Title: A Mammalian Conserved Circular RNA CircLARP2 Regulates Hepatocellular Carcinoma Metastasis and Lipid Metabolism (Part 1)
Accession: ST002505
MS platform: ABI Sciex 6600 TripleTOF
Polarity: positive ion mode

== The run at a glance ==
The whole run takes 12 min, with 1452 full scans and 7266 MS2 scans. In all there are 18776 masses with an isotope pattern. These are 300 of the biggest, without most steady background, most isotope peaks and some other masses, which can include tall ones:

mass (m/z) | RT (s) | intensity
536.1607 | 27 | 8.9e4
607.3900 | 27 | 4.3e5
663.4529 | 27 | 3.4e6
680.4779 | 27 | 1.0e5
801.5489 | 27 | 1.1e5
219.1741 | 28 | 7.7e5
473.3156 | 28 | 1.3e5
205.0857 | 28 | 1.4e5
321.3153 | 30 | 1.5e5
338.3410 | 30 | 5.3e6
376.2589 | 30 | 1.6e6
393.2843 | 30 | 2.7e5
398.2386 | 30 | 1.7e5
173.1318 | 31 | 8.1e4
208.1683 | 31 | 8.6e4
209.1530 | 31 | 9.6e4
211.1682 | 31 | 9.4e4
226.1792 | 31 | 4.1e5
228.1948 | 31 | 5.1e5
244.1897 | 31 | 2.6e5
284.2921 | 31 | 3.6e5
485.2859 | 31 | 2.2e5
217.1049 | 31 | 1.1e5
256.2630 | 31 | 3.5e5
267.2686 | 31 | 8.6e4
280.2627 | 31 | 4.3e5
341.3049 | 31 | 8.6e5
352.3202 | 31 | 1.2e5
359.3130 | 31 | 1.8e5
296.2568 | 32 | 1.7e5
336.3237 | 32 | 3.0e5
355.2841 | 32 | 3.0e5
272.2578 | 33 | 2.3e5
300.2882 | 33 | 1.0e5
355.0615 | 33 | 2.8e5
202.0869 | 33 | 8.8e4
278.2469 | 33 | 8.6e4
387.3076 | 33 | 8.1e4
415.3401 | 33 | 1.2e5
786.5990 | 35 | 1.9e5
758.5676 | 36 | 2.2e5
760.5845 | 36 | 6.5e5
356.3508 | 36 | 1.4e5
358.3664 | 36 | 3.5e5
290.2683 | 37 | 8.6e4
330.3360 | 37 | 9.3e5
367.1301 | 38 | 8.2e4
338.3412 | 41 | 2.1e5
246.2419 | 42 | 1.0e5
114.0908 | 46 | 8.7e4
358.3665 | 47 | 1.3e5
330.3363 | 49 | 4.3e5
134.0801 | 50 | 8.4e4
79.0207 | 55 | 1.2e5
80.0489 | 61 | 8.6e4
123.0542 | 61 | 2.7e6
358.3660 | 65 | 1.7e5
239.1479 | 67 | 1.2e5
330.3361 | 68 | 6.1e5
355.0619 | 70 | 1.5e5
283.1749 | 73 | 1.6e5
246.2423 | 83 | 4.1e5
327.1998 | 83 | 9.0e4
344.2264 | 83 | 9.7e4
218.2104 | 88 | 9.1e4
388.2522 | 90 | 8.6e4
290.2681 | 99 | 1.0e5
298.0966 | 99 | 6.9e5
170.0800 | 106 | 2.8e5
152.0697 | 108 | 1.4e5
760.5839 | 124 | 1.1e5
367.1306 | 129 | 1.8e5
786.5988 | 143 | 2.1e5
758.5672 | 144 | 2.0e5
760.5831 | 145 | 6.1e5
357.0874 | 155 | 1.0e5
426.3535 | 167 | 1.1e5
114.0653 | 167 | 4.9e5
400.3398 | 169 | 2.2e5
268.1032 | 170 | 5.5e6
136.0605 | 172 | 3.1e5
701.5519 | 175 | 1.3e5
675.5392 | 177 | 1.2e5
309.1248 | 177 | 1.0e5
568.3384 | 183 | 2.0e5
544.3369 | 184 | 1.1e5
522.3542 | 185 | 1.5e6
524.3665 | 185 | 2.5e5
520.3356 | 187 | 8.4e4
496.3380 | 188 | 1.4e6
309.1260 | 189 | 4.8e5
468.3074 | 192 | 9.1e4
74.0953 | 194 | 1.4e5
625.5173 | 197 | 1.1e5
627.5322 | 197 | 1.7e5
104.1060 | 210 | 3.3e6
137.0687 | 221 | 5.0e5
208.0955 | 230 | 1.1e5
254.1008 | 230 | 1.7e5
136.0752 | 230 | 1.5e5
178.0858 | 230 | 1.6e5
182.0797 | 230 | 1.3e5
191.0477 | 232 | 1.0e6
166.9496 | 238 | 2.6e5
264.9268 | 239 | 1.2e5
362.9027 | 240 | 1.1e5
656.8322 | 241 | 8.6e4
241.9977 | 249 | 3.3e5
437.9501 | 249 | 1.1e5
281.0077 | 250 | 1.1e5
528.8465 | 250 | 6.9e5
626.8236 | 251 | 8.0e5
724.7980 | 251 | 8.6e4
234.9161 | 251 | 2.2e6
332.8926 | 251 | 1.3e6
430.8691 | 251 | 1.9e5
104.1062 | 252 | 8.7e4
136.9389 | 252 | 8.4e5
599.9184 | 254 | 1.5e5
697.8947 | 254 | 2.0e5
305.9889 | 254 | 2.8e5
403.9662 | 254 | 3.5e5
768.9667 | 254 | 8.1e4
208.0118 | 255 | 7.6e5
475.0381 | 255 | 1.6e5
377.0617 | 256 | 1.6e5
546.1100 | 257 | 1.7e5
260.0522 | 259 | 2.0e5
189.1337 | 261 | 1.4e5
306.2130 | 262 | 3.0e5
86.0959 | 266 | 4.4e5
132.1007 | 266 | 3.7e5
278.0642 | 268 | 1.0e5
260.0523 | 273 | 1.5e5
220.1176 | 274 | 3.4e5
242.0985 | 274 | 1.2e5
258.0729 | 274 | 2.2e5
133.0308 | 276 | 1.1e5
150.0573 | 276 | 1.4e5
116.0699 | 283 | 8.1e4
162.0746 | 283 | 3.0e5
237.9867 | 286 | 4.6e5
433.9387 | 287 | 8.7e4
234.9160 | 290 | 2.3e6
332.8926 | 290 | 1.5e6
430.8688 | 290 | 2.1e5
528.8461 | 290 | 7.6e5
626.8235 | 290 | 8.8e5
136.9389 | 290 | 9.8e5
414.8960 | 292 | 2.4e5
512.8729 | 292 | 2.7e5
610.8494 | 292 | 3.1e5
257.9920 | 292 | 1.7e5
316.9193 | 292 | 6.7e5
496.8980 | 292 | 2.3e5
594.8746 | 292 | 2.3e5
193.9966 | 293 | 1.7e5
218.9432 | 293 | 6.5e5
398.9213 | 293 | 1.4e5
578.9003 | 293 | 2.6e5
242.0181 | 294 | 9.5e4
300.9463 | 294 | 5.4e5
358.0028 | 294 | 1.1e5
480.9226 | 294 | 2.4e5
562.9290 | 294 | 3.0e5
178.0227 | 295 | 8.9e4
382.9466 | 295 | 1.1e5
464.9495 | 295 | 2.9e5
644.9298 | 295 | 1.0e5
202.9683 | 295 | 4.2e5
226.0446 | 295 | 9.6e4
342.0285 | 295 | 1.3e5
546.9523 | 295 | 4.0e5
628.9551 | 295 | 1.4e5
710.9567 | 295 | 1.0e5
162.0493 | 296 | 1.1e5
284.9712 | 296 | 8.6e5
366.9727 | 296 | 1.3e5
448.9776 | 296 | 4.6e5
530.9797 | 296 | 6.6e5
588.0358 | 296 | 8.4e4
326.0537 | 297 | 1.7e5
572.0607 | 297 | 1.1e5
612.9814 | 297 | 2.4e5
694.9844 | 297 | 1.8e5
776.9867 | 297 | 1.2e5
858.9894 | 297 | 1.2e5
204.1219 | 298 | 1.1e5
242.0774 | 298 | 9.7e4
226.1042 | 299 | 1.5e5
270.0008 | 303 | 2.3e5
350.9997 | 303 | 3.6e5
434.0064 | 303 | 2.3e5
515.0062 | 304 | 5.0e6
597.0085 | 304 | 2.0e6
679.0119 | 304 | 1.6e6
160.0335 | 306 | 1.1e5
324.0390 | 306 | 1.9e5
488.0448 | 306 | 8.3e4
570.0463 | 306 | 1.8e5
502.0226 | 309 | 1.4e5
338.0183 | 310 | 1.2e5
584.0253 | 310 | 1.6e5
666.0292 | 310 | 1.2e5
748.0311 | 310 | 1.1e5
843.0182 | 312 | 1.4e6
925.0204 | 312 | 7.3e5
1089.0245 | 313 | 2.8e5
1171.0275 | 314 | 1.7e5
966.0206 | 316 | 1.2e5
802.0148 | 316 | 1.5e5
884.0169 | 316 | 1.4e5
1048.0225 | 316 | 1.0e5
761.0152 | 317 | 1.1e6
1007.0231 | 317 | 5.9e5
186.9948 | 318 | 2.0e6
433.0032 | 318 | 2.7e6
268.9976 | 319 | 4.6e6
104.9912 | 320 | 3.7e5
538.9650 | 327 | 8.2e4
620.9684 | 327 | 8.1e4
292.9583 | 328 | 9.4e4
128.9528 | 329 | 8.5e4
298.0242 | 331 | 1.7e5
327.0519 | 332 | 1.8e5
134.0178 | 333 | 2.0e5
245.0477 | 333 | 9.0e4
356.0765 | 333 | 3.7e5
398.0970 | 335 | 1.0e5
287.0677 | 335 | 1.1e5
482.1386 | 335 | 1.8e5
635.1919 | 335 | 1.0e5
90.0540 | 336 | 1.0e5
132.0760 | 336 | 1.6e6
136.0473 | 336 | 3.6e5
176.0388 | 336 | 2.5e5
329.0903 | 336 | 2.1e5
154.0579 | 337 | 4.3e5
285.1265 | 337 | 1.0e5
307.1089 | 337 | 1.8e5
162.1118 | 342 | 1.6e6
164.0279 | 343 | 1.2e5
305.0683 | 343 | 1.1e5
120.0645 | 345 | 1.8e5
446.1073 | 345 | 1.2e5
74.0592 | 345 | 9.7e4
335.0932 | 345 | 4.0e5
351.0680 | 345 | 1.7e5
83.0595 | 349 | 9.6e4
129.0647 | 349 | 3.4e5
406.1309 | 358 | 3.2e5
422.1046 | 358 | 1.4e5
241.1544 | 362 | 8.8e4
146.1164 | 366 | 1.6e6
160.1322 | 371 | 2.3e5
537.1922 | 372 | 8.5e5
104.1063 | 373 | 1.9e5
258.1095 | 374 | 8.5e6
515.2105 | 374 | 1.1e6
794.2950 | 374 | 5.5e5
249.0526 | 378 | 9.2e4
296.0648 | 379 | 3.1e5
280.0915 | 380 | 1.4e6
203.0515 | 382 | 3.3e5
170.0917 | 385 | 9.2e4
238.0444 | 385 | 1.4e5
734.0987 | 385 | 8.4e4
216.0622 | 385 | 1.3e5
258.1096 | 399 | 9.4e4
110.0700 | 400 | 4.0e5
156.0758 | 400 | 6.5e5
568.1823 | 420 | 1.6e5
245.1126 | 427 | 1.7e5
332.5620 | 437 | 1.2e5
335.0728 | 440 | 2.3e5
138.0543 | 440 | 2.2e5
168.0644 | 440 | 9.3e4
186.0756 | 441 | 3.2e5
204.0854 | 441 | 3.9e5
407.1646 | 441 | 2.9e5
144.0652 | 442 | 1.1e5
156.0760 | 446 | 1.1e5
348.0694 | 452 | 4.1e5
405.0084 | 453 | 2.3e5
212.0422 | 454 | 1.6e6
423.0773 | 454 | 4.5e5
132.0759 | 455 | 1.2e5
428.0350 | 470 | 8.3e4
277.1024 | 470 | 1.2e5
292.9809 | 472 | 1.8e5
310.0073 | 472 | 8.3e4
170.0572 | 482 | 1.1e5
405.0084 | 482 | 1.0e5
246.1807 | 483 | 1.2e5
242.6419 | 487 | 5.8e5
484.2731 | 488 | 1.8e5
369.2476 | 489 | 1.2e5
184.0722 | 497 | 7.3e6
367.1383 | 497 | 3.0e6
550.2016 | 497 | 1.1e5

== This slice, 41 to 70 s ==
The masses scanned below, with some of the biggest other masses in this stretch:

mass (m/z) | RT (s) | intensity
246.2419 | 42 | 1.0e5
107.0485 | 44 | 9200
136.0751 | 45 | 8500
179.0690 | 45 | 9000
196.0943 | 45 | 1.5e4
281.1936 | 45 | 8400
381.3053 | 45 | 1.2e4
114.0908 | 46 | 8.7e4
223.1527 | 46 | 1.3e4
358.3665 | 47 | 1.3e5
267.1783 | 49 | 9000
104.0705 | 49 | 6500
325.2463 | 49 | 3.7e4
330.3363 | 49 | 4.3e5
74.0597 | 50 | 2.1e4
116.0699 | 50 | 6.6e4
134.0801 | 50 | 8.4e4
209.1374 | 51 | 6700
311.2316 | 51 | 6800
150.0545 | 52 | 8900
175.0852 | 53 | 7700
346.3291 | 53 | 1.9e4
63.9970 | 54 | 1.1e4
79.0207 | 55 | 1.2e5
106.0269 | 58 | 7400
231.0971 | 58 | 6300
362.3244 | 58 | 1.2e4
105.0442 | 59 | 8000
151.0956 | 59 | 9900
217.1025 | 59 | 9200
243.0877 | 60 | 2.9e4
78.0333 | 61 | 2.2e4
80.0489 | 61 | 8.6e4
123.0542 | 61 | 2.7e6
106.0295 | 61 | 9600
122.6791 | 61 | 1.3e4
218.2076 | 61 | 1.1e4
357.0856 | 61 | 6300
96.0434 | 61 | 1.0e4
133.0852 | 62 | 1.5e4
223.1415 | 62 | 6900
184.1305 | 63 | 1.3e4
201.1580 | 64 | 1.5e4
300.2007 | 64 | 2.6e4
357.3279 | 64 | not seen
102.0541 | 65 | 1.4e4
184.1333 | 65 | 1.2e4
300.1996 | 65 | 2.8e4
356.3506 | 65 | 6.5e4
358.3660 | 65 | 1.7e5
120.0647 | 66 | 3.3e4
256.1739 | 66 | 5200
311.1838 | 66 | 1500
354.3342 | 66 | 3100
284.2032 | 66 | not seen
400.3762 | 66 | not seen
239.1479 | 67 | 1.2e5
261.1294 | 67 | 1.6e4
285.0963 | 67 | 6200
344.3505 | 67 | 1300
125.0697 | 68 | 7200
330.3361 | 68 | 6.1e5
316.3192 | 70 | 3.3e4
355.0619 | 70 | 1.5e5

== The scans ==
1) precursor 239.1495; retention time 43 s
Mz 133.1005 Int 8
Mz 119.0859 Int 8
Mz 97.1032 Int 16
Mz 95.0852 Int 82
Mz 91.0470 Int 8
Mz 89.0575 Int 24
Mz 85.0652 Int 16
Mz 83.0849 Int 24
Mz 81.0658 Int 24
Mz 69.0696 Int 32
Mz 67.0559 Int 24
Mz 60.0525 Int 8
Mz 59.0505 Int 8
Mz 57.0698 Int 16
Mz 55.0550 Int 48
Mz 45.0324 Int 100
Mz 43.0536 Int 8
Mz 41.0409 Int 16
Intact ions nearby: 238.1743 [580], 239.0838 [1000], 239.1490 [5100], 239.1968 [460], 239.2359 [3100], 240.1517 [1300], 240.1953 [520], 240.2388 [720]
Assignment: Tentatively pentaethylene glycol, OCCOCCOCCOCCOCCO (C10H22O6, [M+H]+). Confidence 0.70. Likely class: Organooxygen compounds. A better scan would help confirm this.
Fragment ions:
  m/z 119.0859 C9H11+
  m/z 95.0852 C7H11+
  m/z 85.0652 C5H9O+
  m/z 83.0849 C6H11+
  m/z 69.0696 C5H9+
  m/z 59.0505 C3H7O+
  m/z 57.0698 C4H9+
  m/z 55.0550 C4H7+
  m/z 45.0324 C2H5O+
  m/z 43.0536 C3H7+
Chance of each structure for C10H22O6 [M+H]+:
  pentaethylene glycol, OCCOCCOCCOCCOCCO 0.70
  none of these 0.30

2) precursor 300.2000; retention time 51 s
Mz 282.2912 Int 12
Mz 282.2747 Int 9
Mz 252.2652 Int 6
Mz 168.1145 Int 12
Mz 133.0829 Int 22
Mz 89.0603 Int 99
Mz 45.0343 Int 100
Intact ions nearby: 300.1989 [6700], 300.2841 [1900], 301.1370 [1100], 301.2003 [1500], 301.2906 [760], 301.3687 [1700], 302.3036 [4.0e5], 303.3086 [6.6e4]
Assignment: Likely Hexaethylene glycol, OCCOCCOCCOCCOCCOCCO (C12H26O7, [M+NH4]+). Confidence 0.89.
Fragment ions:
  m/z 89.0603 C4H9O2+ (*CCOCCO)
  m/z 45.0343 C2H5O+
Chance of each structure for C12H26O7 [M+NH4]+:
  Hexaethylene glycol, OCCOCCOCCOCCOCCOCCO 0.89
  none of these 0.11

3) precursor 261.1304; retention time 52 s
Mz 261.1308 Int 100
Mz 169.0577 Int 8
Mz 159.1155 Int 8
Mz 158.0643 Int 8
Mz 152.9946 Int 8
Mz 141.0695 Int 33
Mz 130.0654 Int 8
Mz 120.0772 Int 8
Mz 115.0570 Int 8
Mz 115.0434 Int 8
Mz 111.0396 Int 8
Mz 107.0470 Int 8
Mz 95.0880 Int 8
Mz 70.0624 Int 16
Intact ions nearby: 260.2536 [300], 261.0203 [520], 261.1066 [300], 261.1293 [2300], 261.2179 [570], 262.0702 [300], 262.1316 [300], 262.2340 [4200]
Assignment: Comes out with scan 1, and together they fit one molecule, C10H22O6, as [M+H]+ there and [M+Na]+ here. That would make the ion C10H22NaO6+.

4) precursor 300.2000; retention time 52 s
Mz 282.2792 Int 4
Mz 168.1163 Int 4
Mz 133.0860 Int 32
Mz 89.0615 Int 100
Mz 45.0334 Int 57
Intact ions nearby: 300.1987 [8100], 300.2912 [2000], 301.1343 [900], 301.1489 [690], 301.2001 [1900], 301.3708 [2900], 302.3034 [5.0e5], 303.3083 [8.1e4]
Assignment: Composition C12H30NO7+; not identified further. Some main peaks are unassigned, so the spectrum may be mixed.

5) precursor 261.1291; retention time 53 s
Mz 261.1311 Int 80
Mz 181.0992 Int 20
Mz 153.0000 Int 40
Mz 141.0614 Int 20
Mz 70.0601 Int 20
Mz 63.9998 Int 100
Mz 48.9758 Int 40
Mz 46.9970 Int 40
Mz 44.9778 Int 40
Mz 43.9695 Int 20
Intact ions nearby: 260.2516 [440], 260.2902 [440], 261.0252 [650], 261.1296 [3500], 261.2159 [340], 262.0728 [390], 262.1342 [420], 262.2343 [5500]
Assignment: Comes out with scan 1, and the two masses fit one molecule, C10H22O6, as [M+H]+ there and [M+Na]+ here. The ion is then C10H22NaO6+.

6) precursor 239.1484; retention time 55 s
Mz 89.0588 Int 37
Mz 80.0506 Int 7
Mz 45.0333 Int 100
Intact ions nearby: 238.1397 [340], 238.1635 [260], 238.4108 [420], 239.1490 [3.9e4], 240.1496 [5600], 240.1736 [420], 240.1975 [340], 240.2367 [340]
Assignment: Tentatively pentaethylene glycol, OCCOCCOCCOCCOCCO (C10H22O6, [M+H]+). Confidence 0.65. Likely class: Organooxygen compounds.
Fragment ions:
  m/z 89.0588 C4H9O2+
  m/z 45.0333 C2H5O+
Chance of each structure for C10H22O6 [M+H]+:
  pentaethylene glycol, OCCOCCOCCOCCOCCO 0.65
  none of these 0.35

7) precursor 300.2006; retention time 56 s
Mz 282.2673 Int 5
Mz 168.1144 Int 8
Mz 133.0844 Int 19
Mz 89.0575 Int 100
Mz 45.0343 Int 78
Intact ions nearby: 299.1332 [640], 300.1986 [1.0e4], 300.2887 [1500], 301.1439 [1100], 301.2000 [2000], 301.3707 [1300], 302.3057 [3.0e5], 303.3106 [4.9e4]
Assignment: Composition C12H30NO7+; not identified further. Some main peaks are unassigned, so the spectrum may be mixed.

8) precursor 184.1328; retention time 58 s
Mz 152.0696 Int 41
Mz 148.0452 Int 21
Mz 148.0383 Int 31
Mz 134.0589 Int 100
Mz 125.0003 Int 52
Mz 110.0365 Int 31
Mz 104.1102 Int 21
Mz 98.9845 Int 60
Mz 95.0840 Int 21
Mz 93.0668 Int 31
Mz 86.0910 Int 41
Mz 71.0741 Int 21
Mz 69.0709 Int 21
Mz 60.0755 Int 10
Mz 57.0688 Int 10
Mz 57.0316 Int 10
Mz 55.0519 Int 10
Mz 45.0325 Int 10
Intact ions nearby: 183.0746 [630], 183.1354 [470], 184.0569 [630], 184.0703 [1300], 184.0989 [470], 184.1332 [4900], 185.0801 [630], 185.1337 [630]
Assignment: Tentative composition C10H18NO2+. Some main peaks are unassigned, so the spectrum may be mixed.

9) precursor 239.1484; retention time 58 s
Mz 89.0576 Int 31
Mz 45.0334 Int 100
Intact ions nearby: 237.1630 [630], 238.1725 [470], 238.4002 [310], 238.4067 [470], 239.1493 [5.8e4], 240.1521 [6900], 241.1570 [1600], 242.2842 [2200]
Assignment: Tentatively pentaethylene glycol, OCCOCCOCCOCCOCCO (C10H22O6, [M+H]+). Confidence 0.51.
Fragment ions:
  m/z 45.0334 C2H5O+
Chance of each structure for C10H22O6 [M+H]+:
  pentaethylene glycol, OCCOCCOCCOCCOCCO 0.51
  none of these 0.49

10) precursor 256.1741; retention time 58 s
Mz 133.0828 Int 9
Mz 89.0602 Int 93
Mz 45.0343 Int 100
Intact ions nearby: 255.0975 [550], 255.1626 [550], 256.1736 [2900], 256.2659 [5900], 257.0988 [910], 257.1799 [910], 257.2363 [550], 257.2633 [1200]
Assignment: Low-mass fragments fit 45.0343 C2H5O+. Formula: undetermined. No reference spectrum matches. The spectrum may be mixed.

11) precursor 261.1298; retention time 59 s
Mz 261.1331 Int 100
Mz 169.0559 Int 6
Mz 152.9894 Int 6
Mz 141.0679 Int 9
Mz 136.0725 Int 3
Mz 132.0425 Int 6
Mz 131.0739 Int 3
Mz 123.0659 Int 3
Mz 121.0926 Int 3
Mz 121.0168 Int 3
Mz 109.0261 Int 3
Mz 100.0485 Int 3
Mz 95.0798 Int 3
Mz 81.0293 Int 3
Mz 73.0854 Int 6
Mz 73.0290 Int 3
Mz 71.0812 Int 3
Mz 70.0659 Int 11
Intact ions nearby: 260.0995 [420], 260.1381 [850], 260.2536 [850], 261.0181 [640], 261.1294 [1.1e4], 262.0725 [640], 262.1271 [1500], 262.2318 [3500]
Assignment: This mass peaks at the same time as that of scan 1, and the two masses fit one molecule, C10H22O6, as [M+H]+ there and [M+Na]+ here. From this scan alone: Low-mass fragments fit 73.0290 C3H5O2+, 70.0659 C4H8N+. Formula: undetermined. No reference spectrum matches.

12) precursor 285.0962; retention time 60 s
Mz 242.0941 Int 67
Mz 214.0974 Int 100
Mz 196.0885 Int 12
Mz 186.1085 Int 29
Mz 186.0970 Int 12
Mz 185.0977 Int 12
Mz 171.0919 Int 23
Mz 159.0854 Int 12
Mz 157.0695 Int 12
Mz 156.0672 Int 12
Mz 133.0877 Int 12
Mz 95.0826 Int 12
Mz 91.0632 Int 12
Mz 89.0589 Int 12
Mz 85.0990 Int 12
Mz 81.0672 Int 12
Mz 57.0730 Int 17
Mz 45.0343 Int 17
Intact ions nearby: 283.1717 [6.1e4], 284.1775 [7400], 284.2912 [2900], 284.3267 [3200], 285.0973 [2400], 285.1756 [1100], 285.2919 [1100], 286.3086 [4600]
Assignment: Low-mass fragments fit 89.0589 C4H9O2+, 45.0343 C2H5O+. Ranked ion formulas (unconfirmed): C14H13N4O3+ 0.09. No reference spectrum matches. The spectrum may be mixed.

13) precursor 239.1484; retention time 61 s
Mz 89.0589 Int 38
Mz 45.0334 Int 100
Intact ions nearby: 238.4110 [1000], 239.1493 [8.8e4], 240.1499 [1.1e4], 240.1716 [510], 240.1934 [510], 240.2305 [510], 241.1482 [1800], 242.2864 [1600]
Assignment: Tentatively pentaethylene glycol, OCCOCCOCCOCCOCCO (C10H22O6, [M+H]+). Confidence 0.66. Likely class: Organooxygen compounds.
Fragment ions:
  m/z 89.0589 C4H9O2+
  m/z 45.0334 C2H5O+
Chance of each structure for C10H22O6 [M+H]+:
  pentaethylene glycol, OCCOCCOCCOCCOCCO 0.66
  none of these 0.34

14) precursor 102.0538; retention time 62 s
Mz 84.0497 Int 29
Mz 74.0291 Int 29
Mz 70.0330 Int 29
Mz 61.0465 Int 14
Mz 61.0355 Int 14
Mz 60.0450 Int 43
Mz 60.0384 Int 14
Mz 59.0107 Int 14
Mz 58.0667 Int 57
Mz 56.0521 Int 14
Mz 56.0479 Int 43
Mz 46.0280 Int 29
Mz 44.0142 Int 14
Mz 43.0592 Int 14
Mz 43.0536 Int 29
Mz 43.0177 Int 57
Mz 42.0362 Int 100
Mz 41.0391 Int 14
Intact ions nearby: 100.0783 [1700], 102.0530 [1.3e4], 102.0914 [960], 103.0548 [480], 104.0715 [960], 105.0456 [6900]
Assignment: Tentative composition C4H8NO2+.

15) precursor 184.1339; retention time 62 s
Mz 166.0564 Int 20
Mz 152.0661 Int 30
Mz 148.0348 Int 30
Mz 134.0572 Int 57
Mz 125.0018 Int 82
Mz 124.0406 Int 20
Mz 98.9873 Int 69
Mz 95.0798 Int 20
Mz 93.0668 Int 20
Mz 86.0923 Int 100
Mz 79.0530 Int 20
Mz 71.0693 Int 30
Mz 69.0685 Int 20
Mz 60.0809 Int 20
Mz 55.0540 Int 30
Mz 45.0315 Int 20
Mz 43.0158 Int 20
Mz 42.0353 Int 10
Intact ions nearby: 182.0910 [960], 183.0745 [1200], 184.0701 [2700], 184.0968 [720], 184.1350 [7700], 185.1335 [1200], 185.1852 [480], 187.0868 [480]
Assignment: Tentative composition C10H18NO2+. A better scan would help confirm this. Some main peaks are unassigned, so the spectrum may be mixed.

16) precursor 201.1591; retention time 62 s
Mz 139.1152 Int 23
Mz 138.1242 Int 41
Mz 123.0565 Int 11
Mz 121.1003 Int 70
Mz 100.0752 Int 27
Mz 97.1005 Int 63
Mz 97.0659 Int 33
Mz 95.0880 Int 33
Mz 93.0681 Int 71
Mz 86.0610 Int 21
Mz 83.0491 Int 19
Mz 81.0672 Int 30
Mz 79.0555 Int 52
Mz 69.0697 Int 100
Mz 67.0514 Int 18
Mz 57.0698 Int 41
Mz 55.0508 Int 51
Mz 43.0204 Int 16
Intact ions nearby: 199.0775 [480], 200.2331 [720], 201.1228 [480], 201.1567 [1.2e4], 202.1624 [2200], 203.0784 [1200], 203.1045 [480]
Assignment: Likely formula C10H20N2O2 ([M+H]+, ion C10H21N2O2+). Confidence 0.94. Likely class: Fatty Acyls.
Fragment ions:
  m/z 121.1003 C9H13+
  m/z 100.0752 C5H10NO+
  m/z 97.1005 C7H13+
  m/z 97.0659 C6H9O+
  m/z 86.0610 C4H8NO+
  m/z 83.0491 C5H7O+
  m/z 79.0555 C6H7+
  m/z 69.0697 C5H9+
  m/z 57.0698 C4H9+
Chance of each structure for C10H20N2O2 [M+H]+:
  decanediamide, NC(=O)CCCCCCCCC(N)=O 0.48
  none of these 0.52

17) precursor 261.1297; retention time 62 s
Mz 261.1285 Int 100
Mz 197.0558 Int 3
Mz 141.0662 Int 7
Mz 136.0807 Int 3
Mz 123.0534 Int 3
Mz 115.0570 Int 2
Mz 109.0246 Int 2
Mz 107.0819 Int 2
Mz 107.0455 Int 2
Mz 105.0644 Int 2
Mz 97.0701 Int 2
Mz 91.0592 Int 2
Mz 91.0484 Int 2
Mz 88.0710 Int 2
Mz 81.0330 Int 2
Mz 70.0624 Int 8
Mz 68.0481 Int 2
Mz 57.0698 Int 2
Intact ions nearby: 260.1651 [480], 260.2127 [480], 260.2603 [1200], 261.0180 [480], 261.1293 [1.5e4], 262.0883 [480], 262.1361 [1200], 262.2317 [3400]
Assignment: This mass peaks at the same time as that of scan 1, and the two masses fit one molecule, C10H22O6, as [M+H]+ there and [M+Na]+ here. So this ion is probably C10H22NaO6+.

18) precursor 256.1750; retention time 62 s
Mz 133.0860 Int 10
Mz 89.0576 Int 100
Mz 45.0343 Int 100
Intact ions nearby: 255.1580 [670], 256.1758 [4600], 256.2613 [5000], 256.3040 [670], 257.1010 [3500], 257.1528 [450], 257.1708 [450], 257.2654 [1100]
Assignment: Likely formula C10H22O6 ([M+NH4]+, ion C10H26NO6+). Confidence 0.95. Likely class: Organooxygen compounds.
Fragment ions:
  m/z 133.0860 C6H13O3+
  m/z 45.0343 C2H5O+
Chance of each structure for C10H22O6 [M+NH4]+:
  pentaethylene glycol, OCCOCCOCCOCCOCCO 0.16
  none of these 0.84

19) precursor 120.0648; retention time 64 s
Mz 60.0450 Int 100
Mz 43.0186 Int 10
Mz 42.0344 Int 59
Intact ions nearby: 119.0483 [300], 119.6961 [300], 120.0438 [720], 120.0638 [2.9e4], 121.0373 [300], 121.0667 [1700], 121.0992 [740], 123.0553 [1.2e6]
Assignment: Tentatively COC(=O)C(N)CO (C4H9NO3, [M+H]+). Confidence 0.62. Likely class: Carboxylic acids and derivatives.
Fragment ions:
  m/z 60.0450 C2H6NO+ loss of C2H4O2
  m/z 43.0186 C2H3O+ loss of C2H7NO2
  m/z 42.0344 C2H4N+ loss of C2H6O3
Chance of each structure for C4H9NO3 [M+H]+:
  COC(=O)C(N)CO 0.62
  none of these 0.38

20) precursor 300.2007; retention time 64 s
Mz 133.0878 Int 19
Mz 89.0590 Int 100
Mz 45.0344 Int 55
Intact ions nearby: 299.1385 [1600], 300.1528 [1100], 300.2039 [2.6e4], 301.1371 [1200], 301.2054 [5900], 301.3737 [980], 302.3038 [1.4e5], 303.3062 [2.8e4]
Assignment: Best structure, with high confidence: Hexaethylene glycol, OCCOCCOCCOCCOCCOCCO (C12H26O7, [M+NH4]+). Confidence 0.91.
Fragment ions:
  m/z 89.0590 C4H9O2+ (*CCOCCO)
  m/z 45.0344 C2H5O+
Chance of each structure for C12H26O7 [M+NH4]+:
  Hexaethylene glycol, OCCOCCOCCOCCOCCOCCO 0.91
  none of these 0.09

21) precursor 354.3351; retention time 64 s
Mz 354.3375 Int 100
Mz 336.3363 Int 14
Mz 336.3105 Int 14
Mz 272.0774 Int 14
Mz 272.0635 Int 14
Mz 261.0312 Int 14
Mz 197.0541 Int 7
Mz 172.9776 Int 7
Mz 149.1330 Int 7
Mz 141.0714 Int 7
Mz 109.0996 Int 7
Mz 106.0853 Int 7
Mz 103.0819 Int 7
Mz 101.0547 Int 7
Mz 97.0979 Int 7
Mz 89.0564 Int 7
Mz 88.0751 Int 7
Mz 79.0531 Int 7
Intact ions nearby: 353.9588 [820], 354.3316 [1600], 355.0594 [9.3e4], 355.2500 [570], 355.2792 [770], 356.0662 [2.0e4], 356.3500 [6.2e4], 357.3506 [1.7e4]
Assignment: Tentative composition C22H44NO2+. A better scan would help confirm this. The spectrum may be mixed.

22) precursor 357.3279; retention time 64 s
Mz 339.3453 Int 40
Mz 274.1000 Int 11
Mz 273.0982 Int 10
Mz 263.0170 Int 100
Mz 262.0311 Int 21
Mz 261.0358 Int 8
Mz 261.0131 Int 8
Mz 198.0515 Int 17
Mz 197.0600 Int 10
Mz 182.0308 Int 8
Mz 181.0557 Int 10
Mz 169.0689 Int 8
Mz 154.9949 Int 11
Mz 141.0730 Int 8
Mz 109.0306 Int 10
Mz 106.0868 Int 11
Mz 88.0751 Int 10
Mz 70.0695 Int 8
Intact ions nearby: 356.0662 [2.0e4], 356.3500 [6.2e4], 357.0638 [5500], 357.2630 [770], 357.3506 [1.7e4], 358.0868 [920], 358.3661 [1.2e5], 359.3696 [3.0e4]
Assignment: Low-mass fragments fit 106.0868 C4H12NO2+, 88.0751 C4H10NO+. Formula: undetermined. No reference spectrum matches.

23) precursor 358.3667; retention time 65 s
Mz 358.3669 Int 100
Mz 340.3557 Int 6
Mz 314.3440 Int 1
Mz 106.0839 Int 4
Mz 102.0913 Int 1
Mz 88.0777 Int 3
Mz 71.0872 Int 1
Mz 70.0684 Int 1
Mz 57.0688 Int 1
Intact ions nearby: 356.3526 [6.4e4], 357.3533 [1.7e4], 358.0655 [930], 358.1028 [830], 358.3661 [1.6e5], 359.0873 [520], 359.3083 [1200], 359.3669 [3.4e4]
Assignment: Composition C22H48NO2+; not identified further. Confidence 1.00.
Fragment ions:
  m/z 358.3669 precursor
  m/z 340.3557 C22H46NO+ loss of H2O
  m/z 314.3440 C20H44NO+ loss of C2H4O
  m/z 57.0688 C4H9+

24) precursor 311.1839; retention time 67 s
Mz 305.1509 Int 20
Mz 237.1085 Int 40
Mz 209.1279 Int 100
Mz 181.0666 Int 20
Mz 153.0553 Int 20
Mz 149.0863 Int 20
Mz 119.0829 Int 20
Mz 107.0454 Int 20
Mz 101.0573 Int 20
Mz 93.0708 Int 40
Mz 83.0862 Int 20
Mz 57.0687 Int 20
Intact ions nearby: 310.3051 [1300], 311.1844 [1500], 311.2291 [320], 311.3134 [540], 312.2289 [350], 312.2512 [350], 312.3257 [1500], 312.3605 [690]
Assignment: Composition C17H27O5+; not identified further. A better scan would help confirm this. Some main peaks are unassigned, so the spectrum may be mixed. The spectrum may be mixed.

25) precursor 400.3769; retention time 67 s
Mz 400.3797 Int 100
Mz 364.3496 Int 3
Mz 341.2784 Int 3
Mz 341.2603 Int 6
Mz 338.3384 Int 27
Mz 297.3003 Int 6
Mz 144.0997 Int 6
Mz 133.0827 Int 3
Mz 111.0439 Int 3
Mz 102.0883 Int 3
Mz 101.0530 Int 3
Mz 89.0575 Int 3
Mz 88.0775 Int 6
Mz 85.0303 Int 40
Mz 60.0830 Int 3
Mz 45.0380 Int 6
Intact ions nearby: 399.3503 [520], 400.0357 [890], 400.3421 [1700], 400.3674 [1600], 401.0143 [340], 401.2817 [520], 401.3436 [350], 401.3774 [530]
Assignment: Tentative composition C24H50NO3+. A better scan would help confirm this.

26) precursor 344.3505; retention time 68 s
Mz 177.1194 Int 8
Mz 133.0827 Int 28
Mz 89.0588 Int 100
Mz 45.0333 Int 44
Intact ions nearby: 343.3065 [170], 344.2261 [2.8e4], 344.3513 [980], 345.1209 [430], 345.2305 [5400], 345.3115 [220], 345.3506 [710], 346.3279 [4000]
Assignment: Low-mass fragments fit 89.0588 C4H9O2+, 45.0333 C2H5O+. Formula: undetermined. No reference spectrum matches. The spectrum may be mixed.

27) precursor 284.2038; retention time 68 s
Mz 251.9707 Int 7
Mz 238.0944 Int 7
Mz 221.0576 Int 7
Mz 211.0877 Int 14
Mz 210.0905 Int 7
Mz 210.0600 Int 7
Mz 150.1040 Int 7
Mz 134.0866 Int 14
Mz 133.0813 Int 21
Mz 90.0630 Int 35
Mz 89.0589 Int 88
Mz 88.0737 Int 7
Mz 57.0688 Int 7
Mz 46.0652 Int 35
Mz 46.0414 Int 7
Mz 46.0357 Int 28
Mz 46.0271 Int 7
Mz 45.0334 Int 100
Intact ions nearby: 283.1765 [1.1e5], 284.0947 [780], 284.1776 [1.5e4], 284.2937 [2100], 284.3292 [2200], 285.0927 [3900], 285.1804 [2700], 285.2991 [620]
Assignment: Low-mass fragments fit 57.0688 C4H9+, 46.0652 C2H8N+, 45.0334 C2H5O+. Formula: undetermined. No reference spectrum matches.

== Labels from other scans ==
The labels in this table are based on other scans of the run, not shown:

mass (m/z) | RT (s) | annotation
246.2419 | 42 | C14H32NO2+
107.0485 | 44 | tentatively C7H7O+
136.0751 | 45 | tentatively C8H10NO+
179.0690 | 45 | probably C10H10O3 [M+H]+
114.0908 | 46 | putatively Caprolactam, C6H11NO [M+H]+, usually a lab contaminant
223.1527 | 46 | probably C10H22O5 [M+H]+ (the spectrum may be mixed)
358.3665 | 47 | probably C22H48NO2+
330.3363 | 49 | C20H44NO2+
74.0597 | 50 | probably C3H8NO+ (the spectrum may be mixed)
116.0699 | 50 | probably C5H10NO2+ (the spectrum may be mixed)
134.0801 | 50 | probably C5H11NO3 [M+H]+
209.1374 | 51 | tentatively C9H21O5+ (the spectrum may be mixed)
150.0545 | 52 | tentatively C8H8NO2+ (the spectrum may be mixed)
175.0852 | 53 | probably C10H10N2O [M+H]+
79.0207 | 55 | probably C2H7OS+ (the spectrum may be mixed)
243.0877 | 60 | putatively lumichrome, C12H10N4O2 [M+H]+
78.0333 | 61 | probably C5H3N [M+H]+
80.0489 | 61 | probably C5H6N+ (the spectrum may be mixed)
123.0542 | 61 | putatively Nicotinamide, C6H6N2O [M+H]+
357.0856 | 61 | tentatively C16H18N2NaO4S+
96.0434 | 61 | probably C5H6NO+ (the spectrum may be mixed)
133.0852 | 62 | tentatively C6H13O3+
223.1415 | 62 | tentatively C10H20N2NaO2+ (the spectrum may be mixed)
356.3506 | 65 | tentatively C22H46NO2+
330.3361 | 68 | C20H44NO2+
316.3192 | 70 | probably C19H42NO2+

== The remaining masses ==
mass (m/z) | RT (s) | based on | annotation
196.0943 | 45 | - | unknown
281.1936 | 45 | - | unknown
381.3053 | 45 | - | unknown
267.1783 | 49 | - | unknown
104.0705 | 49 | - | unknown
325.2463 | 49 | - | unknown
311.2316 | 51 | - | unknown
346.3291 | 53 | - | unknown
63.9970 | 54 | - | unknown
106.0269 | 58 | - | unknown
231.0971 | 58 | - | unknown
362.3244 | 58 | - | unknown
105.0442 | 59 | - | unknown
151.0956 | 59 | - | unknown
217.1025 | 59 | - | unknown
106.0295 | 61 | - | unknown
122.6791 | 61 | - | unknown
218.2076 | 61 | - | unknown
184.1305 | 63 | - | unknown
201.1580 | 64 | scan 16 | probably C10H20N2O2 [M+H]+
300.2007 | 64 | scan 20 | Hexaethylene glycol, C12H26O7 [M+NH4]+, usually a lab contaminant
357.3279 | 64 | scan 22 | unknown
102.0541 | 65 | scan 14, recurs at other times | tentatively C4H8NO2+ (perhaps background, or a peak's tail)
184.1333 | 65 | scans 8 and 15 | tentatively C10H18NO2+ (the spectrum may be mixed)
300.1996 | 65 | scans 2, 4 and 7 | likely Hexaethylene glycol, C12H26O7 [M+NH4]+, usually a lab contaminant
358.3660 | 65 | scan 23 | C22H48NO2+
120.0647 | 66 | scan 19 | tentatively COC(=O)C(N)CO, C4H9NO3 [M+H]+
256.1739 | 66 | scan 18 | probably C10H22O6 [M+NH4]+
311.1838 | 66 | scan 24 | probably C17H27O5+ (the spectrum may be mixed)
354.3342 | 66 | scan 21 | tentatively C22H44NO2+ (the spectrum may be mixed)
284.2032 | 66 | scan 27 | unknown
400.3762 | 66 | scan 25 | tentatively C24H50NO3+ (not in the survey scan, so doubtful)
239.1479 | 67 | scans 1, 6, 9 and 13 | tentatively pentaethylene glycol, C10H22O6 [M+H]+, usually a lab contaminant
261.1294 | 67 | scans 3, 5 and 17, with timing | probably [M+Na]+ of the molecule that gives 239.1479 (tentatively pentaethylene glycol), usually a lab contaminant
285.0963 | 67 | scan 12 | unknown
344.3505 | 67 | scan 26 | unknown
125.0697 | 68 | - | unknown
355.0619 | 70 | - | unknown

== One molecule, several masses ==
- At 67 s, 2 masses probably come from one molecule, tentatively pentaethylene glycol (C10H22O6), usually a lab contaminant: 239.1479 [M+H]+ and 261.1294 [M+Na]+.